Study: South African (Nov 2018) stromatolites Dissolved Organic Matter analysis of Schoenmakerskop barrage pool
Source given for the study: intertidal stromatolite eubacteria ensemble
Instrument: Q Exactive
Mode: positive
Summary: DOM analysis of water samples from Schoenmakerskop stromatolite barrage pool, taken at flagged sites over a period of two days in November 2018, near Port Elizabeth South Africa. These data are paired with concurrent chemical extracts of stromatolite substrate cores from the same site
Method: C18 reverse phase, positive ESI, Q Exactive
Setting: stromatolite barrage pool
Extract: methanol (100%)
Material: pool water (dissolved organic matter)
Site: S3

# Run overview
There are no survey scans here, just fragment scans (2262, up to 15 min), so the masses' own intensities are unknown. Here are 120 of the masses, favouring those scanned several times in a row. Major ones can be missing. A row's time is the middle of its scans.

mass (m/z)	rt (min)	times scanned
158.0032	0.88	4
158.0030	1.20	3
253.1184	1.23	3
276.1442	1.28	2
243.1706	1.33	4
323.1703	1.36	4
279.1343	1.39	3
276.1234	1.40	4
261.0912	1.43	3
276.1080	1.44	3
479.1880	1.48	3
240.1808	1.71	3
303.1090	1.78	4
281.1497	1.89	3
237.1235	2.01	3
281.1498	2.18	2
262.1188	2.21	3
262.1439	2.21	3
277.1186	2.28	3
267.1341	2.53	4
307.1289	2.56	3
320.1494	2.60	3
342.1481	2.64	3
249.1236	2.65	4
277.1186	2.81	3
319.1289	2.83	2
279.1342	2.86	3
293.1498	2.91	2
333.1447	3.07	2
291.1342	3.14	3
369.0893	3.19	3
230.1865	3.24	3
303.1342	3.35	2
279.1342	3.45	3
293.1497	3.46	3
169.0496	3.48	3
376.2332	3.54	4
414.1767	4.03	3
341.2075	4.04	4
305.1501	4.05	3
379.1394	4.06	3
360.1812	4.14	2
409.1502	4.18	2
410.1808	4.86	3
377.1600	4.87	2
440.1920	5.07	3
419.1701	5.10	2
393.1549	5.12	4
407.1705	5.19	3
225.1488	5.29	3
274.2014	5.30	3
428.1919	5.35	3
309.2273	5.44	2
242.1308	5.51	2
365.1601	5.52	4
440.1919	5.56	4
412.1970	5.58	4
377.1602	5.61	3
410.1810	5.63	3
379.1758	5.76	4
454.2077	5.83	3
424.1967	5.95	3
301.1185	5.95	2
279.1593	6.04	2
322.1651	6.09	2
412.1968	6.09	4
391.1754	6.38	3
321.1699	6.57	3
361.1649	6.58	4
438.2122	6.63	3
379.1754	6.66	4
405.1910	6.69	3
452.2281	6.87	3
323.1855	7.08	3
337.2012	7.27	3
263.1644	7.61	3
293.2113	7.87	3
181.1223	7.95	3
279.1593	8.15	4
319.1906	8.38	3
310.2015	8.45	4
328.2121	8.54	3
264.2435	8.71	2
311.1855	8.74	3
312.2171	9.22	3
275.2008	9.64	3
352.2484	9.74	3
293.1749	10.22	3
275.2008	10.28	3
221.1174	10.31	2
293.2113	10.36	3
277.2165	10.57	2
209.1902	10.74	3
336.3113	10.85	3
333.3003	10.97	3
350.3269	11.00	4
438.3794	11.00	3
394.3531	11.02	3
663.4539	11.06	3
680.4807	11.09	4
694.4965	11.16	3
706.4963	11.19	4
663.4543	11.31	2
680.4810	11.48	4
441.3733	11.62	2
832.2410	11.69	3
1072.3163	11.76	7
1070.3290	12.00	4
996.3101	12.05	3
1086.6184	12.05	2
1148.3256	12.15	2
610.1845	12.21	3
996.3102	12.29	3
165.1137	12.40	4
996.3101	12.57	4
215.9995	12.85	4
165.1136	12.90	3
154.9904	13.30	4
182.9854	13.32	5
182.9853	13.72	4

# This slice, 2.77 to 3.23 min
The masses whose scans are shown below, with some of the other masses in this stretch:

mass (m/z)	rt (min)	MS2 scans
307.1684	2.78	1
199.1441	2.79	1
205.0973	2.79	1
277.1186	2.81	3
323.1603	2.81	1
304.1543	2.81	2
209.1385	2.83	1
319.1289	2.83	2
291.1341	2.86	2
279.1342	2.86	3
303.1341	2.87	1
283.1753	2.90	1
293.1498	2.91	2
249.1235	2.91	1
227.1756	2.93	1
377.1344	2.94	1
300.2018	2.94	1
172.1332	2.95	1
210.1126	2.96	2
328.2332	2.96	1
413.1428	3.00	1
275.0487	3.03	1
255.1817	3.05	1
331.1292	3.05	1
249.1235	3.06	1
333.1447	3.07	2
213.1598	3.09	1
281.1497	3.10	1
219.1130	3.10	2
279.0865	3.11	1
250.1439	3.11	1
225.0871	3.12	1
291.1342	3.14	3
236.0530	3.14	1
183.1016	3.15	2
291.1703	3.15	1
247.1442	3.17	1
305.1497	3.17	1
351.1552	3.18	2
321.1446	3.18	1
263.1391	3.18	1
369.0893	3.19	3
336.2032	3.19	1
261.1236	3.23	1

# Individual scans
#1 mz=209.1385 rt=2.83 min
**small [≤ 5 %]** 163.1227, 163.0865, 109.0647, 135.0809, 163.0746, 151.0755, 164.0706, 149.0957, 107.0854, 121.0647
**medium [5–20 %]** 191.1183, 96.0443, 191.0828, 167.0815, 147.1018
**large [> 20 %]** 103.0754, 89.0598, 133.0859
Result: Ion C9H21O5+, likely [M+H]+ of C9H20O5; structure open. Estimated probability 0.97.
Assigned peaks: 89.0598 C4H9O2+ | 103.0754 C5H11O2+ | 109.0647 C7H9O+ | 147.1018 C7H15O3+ (C2H6O2 lost)
Possible structures for C9H20O5 [M+H]+ (probability): 0.44 COCCOCCOCCOCCO | 0.56 other

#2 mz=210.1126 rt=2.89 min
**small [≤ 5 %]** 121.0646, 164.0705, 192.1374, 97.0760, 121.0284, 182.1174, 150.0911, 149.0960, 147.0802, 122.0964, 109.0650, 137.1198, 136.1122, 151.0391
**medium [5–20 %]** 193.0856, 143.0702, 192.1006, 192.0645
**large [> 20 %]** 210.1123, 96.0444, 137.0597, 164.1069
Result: Ion C11H16NO3+, likely [M+H]+ of C11H15NO3; structure open. Estimated probability 0.89.
Assigned peaks: 96.0444 C5H6NO+ | 121.0284 C7H5O2+ (C4H11NO lost) | 121.0646 C8H9O+ (C3H7NO2 lost) | 137.0597 C8H9O2+ (C3H7NO lost) | 143.0702 C7H11O3+ (C4H5N lost) | 149.0960 C10H13O+ (CH3NO2 lost) | 150.0911 C9H12NO+ (C2H4O2 lost) | 164.0705 C9H10NO2+ (C2H6O lost) | 164.1069 C10H14NO+ (CH2O2 lost) | 182.1174 C10H16NO2+ (CO lost) | 193.0856 C11H13O3+ (NH3 lost) | 210.1123 precursor

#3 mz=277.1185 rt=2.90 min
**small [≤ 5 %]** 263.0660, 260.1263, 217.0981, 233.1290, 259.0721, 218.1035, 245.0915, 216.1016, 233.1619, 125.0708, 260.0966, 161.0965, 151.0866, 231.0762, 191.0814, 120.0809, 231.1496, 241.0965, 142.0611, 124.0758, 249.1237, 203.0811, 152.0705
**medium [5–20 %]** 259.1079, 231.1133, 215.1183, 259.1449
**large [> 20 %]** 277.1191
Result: The ion is C14H17N2O4+. Estimated probability 0.99.
Assigned peaks: 120.0809 C8H10N+ | 124.0758 C7H10NO+ | 125.0708 C6H9N2O+ | 151.0866 C8H11N2O+ | 152.0705 C8H10NO2+ | 161.0965 C11H13O+ | 191.0814 C10H11N2O2+ (C4H6O2 lost) | 203.0811 C11H11N2O2+ (C3H6O2 lost) | 215.1183 C13H15N2O+ (CH2O3 lost) | 216.1016 C13H14NO2+ (CH3NO2 lost) | 231.0762 C12H11N2O3+ (C2H6O lost) | 231.1133 C13H15N2O2+ (CH2O2 lost) | 233.1290 C13H17N2O2+ (CO2 lost) | 241.0965 C14H13N2O2+ (2 H2O lost) | 245.0915 C13H13N2O3+ (CH4O lost) | 249.1237 C13H17N2O3+ (CO lost) | 259.1079 C14H15N2O3+ (H2O lost) | 277.1191 precursor

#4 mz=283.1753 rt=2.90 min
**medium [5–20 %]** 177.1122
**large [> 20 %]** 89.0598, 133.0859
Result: C12H26O7, seen as [M+H]+. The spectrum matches Hexaethylene glycol, OCCOCCOCCOCCOCCOCCO (MSI level 2).
Assigned peaks: 89.0598 C4H9O2+ (*CCOCCO) | 177.1122 C8H17O4+ (*CCOCCOCCOCCO)

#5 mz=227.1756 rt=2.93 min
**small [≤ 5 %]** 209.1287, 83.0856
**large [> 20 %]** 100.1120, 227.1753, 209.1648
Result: The ion is C12H23N2O2+. Estimated probability 1.00.
Assigned peaks: 100.1120 C6H14N+ | 209.1648 C12H21N2O+ (H2O lost) | 227.1753 precursor

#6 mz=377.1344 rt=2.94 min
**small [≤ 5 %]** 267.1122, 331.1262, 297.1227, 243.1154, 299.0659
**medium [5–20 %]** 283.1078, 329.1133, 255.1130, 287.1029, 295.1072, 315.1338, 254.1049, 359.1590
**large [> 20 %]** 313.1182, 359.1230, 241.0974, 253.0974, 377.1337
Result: Ion C18H21N2O7+, likely [M+H]+ of C18H20N2O7; structure open. Estimated probability 0.97.
Assigned peaks: 241.0974 C14H13N2O2+ | 253.0974 C15H13N2O2+ | 255.1130 C15H15N2O2+ | 267.1122 C16H15N2O2+ | 283.1078 C16H15N2O3+ (C2H6O4 lost) | 287.1029 C15H15N2O4+ (C3H6O3 lost) | 295.1072 C17H15N2O3+ | 313.1182 C17H17N2O4+ (CH2O2 + H2O lost) | 315.1338 C17H19N2O4+ (CH2O3 lost) | 329.1133 C17H17N2O5+ (CH4O2 lost) | 359.1230 C18H19N2O6+ (H2O lost) | 377.1337 precursor

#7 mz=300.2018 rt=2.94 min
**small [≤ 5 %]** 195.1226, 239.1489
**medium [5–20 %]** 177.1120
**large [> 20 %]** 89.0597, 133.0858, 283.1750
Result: Appears at about the same time as scan 4, and the two masses fit one molecule, C12H26O7, as [M+H]+ there and [M+NH4]+ here. Hexaethylene glycol, OCCOCCOCCOCCOCCOCCO; C12H26O7, [M+NH4]+. No standard was run. Estimated probability 0.95.
Assigned peaks: 89.0597 C4H9O2+ (*CCOCCO) | 283.1750 C12H27O7+ (NH3 lost)
Possible structures for C12H26O7 [M+NH4]+ (probability): 0.95 Hexaethylene glycol, OCCOCCOCCOCCOCCOCCO | 0.05 other

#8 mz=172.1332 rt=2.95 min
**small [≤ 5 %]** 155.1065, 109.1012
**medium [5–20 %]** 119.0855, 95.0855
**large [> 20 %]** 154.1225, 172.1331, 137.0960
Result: C9H17NO2, seen as [M+H]+. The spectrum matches gabapentin, NCC1(CC(=O)O)CCCCC1 (MSI level 2).
Assigned peaks: 95.0855 C7H11+ (C2H7NO2 lost) | 109.1012 C8H13+ (CH5NO2 lost) | 119.0855 C9H11+ (2 H2O + NH3 lost) | 137.0960 C9H13O+ (H2O + NH3 lost) | 154.1225 C9H16NO+ (H2O lost) | 155.1065 C9H15O2+ (NH3 lost) | 172.1331 precursor

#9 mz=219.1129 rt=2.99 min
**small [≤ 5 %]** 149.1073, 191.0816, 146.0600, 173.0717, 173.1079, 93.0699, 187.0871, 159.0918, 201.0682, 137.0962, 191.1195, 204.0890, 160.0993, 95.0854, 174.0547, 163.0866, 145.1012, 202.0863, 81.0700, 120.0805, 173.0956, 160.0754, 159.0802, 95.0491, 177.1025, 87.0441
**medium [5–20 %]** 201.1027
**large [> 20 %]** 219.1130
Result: The ion is C12H15N2O2+. Estimated probability 0.97.
Assigned peaks: 81.0700 C6H9+ | 87.0441 C4H7O2+ | 93.0699 C7H9+ | 95.0491 C6H7O+ | 95.0854 C7H11+ | 120.0805 C8H10N+ (C4H5NO2 lost) | 137.0962 C9H13O+ (C3H2N2O lost) | 145.1012 C11H13+ (CH2N2O2 lost) | 146.0600 C9H8NO+ (C3H7NO lost) | 149.1073 C9H13N2+ (C3H2O2 lost) | 159.0802 C11H11O+ (CH4N2O lost) | 159.0918 C10H11N2+ (C2H4O2 lost) | 160.0754 C10H10NO+ (C2H5NO lost) | 160.0993 C10H12N2+• | 163.0866 C9H11N2O+ (C3H4O lost) | 173.0717 C10H9N2O+ (C2H6O lost) | 173.1079 C11H13N2+ (CH2O2 lost) | 174.0547 C10H8NO2+ (C2H7N lost) | 177.1025 C10H13N2O+ (C2H2O lost) | 187.0871 C11H11N2O+ (CH4O lost) | 191.0816 C10H11N2O2+ (C2H4 lost) | 201.1027 C12H13N2O+ (H2O lost) | 202.0863 C12H12NO2+ (NH3 lost) | 204.0890 C11H12N2O2+• | 219.1130 precursor

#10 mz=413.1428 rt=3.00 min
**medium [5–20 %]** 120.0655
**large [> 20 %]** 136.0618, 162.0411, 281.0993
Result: [M+H]+ of N6-Threonylcarbamoyladenosine (C15H20N6O8); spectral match. CC(O)C(NC(=O)Nc1ncnc2c1ncn2C1OC(CO)C(O)C1O)C(=O)O.
Assigned peaks: 120.0655 C4H10NO3+ (*NC(C(=O)O)C(C)O) | 136.0618 C5H6N5+ protonated adenine | 162.0411 C6H4N5O+ | 281.0993 C10H13N6O4+ (*n1cnc2c(NC(=O)NC(C(=O)O)C(C)O)ncnc21)

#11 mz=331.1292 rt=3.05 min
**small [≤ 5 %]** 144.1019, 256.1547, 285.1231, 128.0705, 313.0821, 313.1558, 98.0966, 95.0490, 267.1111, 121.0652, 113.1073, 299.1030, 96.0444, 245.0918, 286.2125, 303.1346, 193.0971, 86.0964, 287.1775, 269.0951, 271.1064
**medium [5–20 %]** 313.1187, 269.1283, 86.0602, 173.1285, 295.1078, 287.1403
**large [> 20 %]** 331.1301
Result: Ion C17H19N2O5+, likely [M+H]+ of C17H18N2O5; structure open. Estimated probability 0.72.
Assigned peaks: 86.0602 C4H8NO+ | 86.0964 C5H12N+ | 95.0490 C6H7O+ | 96.0444 C5H6NO+ | 98.0966 C6H12N+ | 113.1073 C6H13N2+ | 121.0652 C8H9O+ | 128.0705 C6H10NO2+ | 144.1019 C7H14NO2+ | 193.0971 C10H13N2O2+ | 245.0918 C13H13N2O3+ (C4H6O2 lost) | 267.1111 C13H17NO5+• | 269.1283 C16H17N2O2+ (CH2O3 lost) | 285.1231 C16H17N2O3+ (CH2O2 lost) | 295.1078 C17H15N2O3+ (2 H2O lost) | 299.1030 C16H15N2O4+ (CH4O lost) | 303.1346 C16H19N2O4+ (CO lost) | 313.1187 C17H17N2O4+ (H2O lost) | 331.1301 precursor

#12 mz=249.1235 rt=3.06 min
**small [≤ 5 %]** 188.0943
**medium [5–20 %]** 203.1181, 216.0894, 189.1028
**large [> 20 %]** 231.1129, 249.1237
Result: Ion C13H17N2O3+, likely [M+H]+ of C13H16N2O3; structure open. Estimated probability 0.90.
Assigned peaks: 189.1028 C11H13N2O+ (C2H4O2 lost) | 203.1181 C12H15N2O+ (CH2O2 lost) | 231.1129 C13H15N2O2+ (H2O lost) | 249.1237 precursor
Possible structures for C13H16N2O3 [M+H]+ (probability): 0.05 Cc1c(N)c(O)c2c(C)c3n(c2c1O)CCC3O | 0.05 Cc1c(CO)c2c(n1C)C(=O)C=C(N(C)C)C2=O | 0.03 CC1=C(N2CC2)C(=O)C(CCO)=C(N2CC2)C1=O | 0.87 other

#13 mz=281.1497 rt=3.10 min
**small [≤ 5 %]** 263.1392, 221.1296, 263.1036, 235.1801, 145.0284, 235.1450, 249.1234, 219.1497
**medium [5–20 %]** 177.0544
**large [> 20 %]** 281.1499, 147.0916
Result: Best ion formula, uncertain: C14H21N2O4+. Estimated probability 0.84.
Assigned peaks: 145.0284 C9H5O2+ | 147.0916 C9H11N2+ | 177.0544 C10H9O3+ | 235.1450 C13H19N2O2+ (CH2O2 lost) | 263.1392 C14H19N2O3+ (H2O lost) | 281.1499 precursor

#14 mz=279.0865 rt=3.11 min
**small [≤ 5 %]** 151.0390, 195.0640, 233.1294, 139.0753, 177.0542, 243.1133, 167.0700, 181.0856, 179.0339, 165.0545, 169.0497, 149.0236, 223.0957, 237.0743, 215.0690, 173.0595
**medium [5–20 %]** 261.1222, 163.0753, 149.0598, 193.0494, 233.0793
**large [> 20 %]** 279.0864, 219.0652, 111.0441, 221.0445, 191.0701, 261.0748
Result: The ion is C14H15O6+. Estimated probability 1.00.
Assigned peaks: 111.0441 C6H7O2+ | 139.0753 C8H11O2+ | 149.0598 C9H9O2+ | 151.0390 C8H7O3+ | 163.0753 C10H11O2+ | 165.0545 C9H9O3+ | 167.0700 C9H11O3+ | 177.0542 C10H9O3+ | 179.0339 C9H7O4+ | 181.0856 C10H13O3+ (C4H2O3 lost) | 191.0701 C11H11O3+ (C3H4O3 lost) | 193.0494 C10H9O4+ (C4H6O2 lost) | 219.0652 C12H11O4+ (C2H4O2 lost) | 221.0445 C11H9O5+ (C3H6O lost) | 261.0748 C14H13O5+ (H2O lost) | 279.0864 precursor

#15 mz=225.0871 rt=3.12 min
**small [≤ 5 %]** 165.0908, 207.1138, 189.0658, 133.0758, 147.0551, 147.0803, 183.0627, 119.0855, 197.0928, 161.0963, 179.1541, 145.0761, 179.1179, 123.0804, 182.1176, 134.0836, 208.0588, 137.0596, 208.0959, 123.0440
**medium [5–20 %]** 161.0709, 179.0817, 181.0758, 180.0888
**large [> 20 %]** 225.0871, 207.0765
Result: Ion C10H13N2O4+, likely [M+H]+ of C10H12N2O4; structure open. Estimated probability 0.92.
Assigned peaks: 119.0855 C9H11+ | 133.0758 C8H9N2+ (C2H4O4 lost) | 147.0551 C8H7N2O+ (C2H6O3 lost) | 161.0709 C9H9N2O+ (CH2O2 + H2O lost) | 179.0817 C9H11N2O2+ (CH2O2 lost) | 180.0888 C9H12N2O2+• | 189.0658 C10H9N2O2+ (2 H2O lost) | 197.0928 C9H13N2O3+ (CO lost) | 207.0765 C10H11N2O3+ (H2O lost) | 225.0871 precursor

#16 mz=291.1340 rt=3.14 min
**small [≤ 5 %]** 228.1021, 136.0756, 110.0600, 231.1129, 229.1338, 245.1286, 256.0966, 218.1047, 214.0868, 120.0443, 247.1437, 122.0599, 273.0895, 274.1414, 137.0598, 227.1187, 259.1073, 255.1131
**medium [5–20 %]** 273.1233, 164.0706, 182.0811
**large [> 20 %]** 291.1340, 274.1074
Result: The ion is C15H19N2O4+. Estimated probability 0.99.
Assigned peaks: 110.0600 C6H8NO+ | 120.0443 C7H6NO+ | 122.0599 C7H8NO+ | 136.0756 C8H10NO+ | 137.0598 C8H9O2+ | 164.0706 C9H10NO2+ | 182.0811 C9H12NO3+ | 214.0868 C13H12NO2+ (C2H7NO2 lost) | 227.1187 C14H15N2O+ (CH2O2 + H2O lost) | 228.1021 C14H14NO2+ (CH5NO2 lost) | 229.1338 C14H17N2O+ (CH2O3 lost) | 231.1129 C13H15N2O2+ (C2H4O2 lost) | 245.1286 C14H17N2O2+ (CH2O2 lost) | 247.1437 C14H19N2O2+ (CO2 lost) | 256.0966 C15H14NO3+ (H2O + NH3 lost) | 273.1233 C15H17N2O3+ (H2O lost) | 274.1074 C15H16NO4+ (NH3 lost) | 291.1340 precursor

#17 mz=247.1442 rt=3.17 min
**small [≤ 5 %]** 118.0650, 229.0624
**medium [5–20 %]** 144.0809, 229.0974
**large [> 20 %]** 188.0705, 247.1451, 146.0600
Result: The ion is C14H19N2O2+. Estimated probability 1.00. Likely class: Indoles and derivatives.
Assigned peaks: 144.0809 C10H10N+ | 146.0600 C9H8NO+ | 188.0705 C11H10NO2+ (C3H9N lost) | 247.1451 precursor

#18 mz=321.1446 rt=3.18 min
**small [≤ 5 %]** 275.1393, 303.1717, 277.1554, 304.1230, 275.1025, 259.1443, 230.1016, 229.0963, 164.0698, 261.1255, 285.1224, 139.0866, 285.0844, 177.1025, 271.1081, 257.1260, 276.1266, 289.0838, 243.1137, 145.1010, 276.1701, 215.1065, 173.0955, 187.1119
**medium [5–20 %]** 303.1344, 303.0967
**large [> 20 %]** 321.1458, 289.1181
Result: The ion is C16H21N2O5+. Estimated probability 1.00.
Assigned peaks: 139.0866 C7H11N2O+ | 145.1010 C11H13+ | 164.0698 C9H10NO2+ | 173.0955 C12H13O+ | 177.1025 C10H13N2O+ | 187.1119 C13H15O+ | 215.1065 C14H15O2+ | 229.0963 C13H13N2O2+ (C3H8O3 lost) | 230.1016 C10H16NO5+ (C6H5N lost) | 243.1137 C14H15N2O2+ (C2H6O3 lost) | 259.1443 C15H19N2O2+ (CH2O3 lost) | 271.1081 C15H15N2O3+ | 275.1025 C14H15N2O4+ (C2H6O lost) | 275.1393 C15H19N2O3+ (CH2O2 lost) | 277.1554 C15H21N2O3+ (CO2 lost) | 285.1224 C16H17N2O3+ (2 H2O lost) | 289.1181 C15H17N2O4+ (CH4O lost) | 303.1344 C16H19N2O4+ (H2O lost) | 321.1458 precursor

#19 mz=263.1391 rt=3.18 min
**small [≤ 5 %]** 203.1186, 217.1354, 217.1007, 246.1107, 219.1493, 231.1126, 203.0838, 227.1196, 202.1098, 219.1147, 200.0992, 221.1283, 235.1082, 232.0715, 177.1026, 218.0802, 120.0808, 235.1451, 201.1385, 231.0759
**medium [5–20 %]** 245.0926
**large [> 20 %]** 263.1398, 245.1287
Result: The ion is C14H19N2O3+. Estimated probability 0.99.
Assigned peaks: 203.1186 C12H15N2O+ (C2H4O2 lost) | 219.1493 C13H19N2O+ (CO2 lost) | 221.1283 C12H17N2O2+ (C2H2O lost) | 231.1126 C13H15N2O2+ (CH4O lost) | 245.1287 C14H17N2O2+ (H2O lost) | 263.1398 precursor

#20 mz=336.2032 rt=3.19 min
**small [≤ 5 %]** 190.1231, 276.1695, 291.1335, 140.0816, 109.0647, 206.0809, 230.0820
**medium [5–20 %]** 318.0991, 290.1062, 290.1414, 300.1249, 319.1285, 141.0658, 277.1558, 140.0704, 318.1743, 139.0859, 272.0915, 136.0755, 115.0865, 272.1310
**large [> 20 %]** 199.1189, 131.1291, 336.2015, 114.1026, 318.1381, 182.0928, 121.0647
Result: Ion C16H26N5O3+, likely [M+H]+ of C16H25N5O3; structure open. Estimated probability 0.97.
Assigned peaks: 109.0647 C7H9O+ | 114.1026 C5H12N3+ | 115.0865 C5H11N2O+ | 121.0647 C8H9O+ | 131.1291 C5H15N4+ | 136.0755 C8H10NO+ | 139.0859 C7H11N2O+ | 140.0704 C7H10NO2+ | 140.0816 C6H10N3O+ | 141.0658 C6H9N2O2+ | 182.0928 C8H12N3O2+ | 190.1231 C12H16NO+ | 199.1189 C8H15N4O2+ | 206.0809 C11H12NO3+ | 336.2015 precursor
Possible structures for C16H25N5O3 [M+H]+ (probability): 0.18 N=C(N)NCCCCNC(=O)CC(=O)NCCc1ccc(O)cc1 (in silico) | 0.82 other

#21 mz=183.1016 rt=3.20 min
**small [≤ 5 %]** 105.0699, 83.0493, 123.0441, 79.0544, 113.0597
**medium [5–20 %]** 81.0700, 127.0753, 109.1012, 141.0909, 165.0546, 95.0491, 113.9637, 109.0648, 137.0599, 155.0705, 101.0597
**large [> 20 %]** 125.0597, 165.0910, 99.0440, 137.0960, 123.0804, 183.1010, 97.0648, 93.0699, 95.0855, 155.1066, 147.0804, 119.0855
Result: The ion is C10H15O3+. Estimated probability 1.00.
Assigned peaks: 79.0544 C6H7+ | 81.0700 C6H9+ | 83.0493 C5H7O+ | 93.0699 C7H9+ (C3H6O3 lost) | 95.0491 C6H7O+ (C4H8O2 lost) | 95.0855 C7H11+ (C3H4O3 lost) | 97.0648 C6H9O+ (C4H6O2 lost) | 99.0440 C5H7O2+ (C5H8O lost) | 101.0597 C5H9O2+ (C5H6O lost) | 105.0699 C8H9+ (C2H6O3 lost) | 109.0648 C7H9O+ (C3H6O2 lost) | 109.1012 C8H13+ (C2H2O3 lost) | 113.0597 C6H9O2+ (C4H6O lost) | 119.0855 C9H11+ (CH2O2 + H2O lost) | 123.0441 C7H7O2+ (C3H8O lost) | 125.0597 C7H9O2+ (C3H6O lost) | 127.0753 C7H11O2+ (C3H4O lost) | 137.0599 C8H9O2+ (C2H6O lost) | 137.0960 C9H13O+ (CH2O2 lost) | 141.0909 C8H13O2+ (C2H2O lost) | 147.0804 C10H11O+ (2 H2O lost) | 155.0705 C8H11O3+ (C2H4 lost) | 155.1066 C9H15O2+ (CO lost) | 165.0910 C10H13O2+ (H2O lost) | 183.1010 precursor

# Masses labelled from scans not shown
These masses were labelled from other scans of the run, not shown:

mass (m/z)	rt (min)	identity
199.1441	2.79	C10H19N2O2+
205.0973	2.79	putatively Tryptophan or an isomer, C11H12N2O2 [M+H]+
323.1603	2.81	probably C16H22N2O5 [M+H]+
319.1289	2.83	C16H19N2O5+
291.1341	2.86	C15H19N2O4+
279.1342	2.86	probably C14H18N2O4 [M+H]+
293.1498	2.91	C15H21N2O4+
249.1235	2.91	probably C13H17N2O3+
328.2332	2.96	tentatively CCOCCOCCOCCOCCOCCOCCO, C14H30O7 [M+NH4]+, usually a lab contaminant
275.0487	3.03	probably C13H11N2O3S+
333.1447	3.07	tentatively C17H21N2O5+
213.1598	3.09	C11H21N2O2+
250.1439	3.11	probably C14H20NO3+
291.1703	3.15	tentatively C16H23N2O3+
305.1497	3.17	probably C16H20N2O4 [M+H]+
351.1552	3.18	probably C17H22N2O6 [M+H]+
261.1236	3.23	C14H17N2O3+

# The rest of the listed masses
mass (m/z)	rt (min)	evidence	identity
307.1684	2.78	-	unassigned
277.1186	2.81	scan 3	C14H17N2O4+
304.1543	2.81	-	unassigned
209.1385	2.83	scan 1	probably C9H20O5 [M+H]+
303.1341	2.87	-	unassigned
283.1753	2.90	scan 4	putatively Hexaethylene glycol, C12H26O7 [M+H]+, usually a lab contaminant
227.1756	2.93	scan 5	C12H23N2O2+
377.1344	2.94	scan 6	probably C18H20N2O7 [M+H]+
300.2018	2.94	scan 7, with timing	probably [M+NH4]+ of the molecule that gives 283.1753 (putatively Hexaethylene glycol), usually a lab contaminant
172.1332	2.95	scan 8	putatively gabapentin, C9H17NO2 [M+H]+
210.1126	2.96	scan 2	probably C11H15NO3 [M+H]+
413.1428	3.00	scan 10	putatively N6-Threonylcarbamoyladenosine, C15H20N6O8 [M+H]+
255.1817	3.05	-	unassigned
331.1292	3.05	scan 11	probably C17H18N2O5 [M+H]+
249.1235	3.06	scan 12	probably C13H16N2O3 [M+H]+
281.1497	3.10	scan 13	tentatively C14H21N2O4+
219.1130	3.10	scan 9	C12H15N2O2+
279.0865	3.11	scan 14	C14H15O6+
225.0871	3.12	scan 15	probably C10H12N2O4 [M+H]+
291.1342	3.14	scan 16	C15H19N2O4+
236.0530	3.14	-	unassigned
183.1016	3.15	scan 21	C10H15O3+
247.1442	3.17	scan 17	C14H19N2O2+
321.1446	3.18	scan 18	C16H21N2O5+
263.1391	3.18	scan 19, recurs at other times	C14H19N2O3+ (perhaps background, or a peak's tail)
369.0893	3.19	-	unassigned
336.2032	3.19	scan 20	probably C16H25N5O3 [M+H]+

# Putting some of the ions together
- At 2.90 min, 2 masses probably come from one molecule, putatively Hexaethylene glycol (C12H26O7), usually a lab contaminant: 283.1753 [M+H]+ and 300.2018 [M+NH4]+.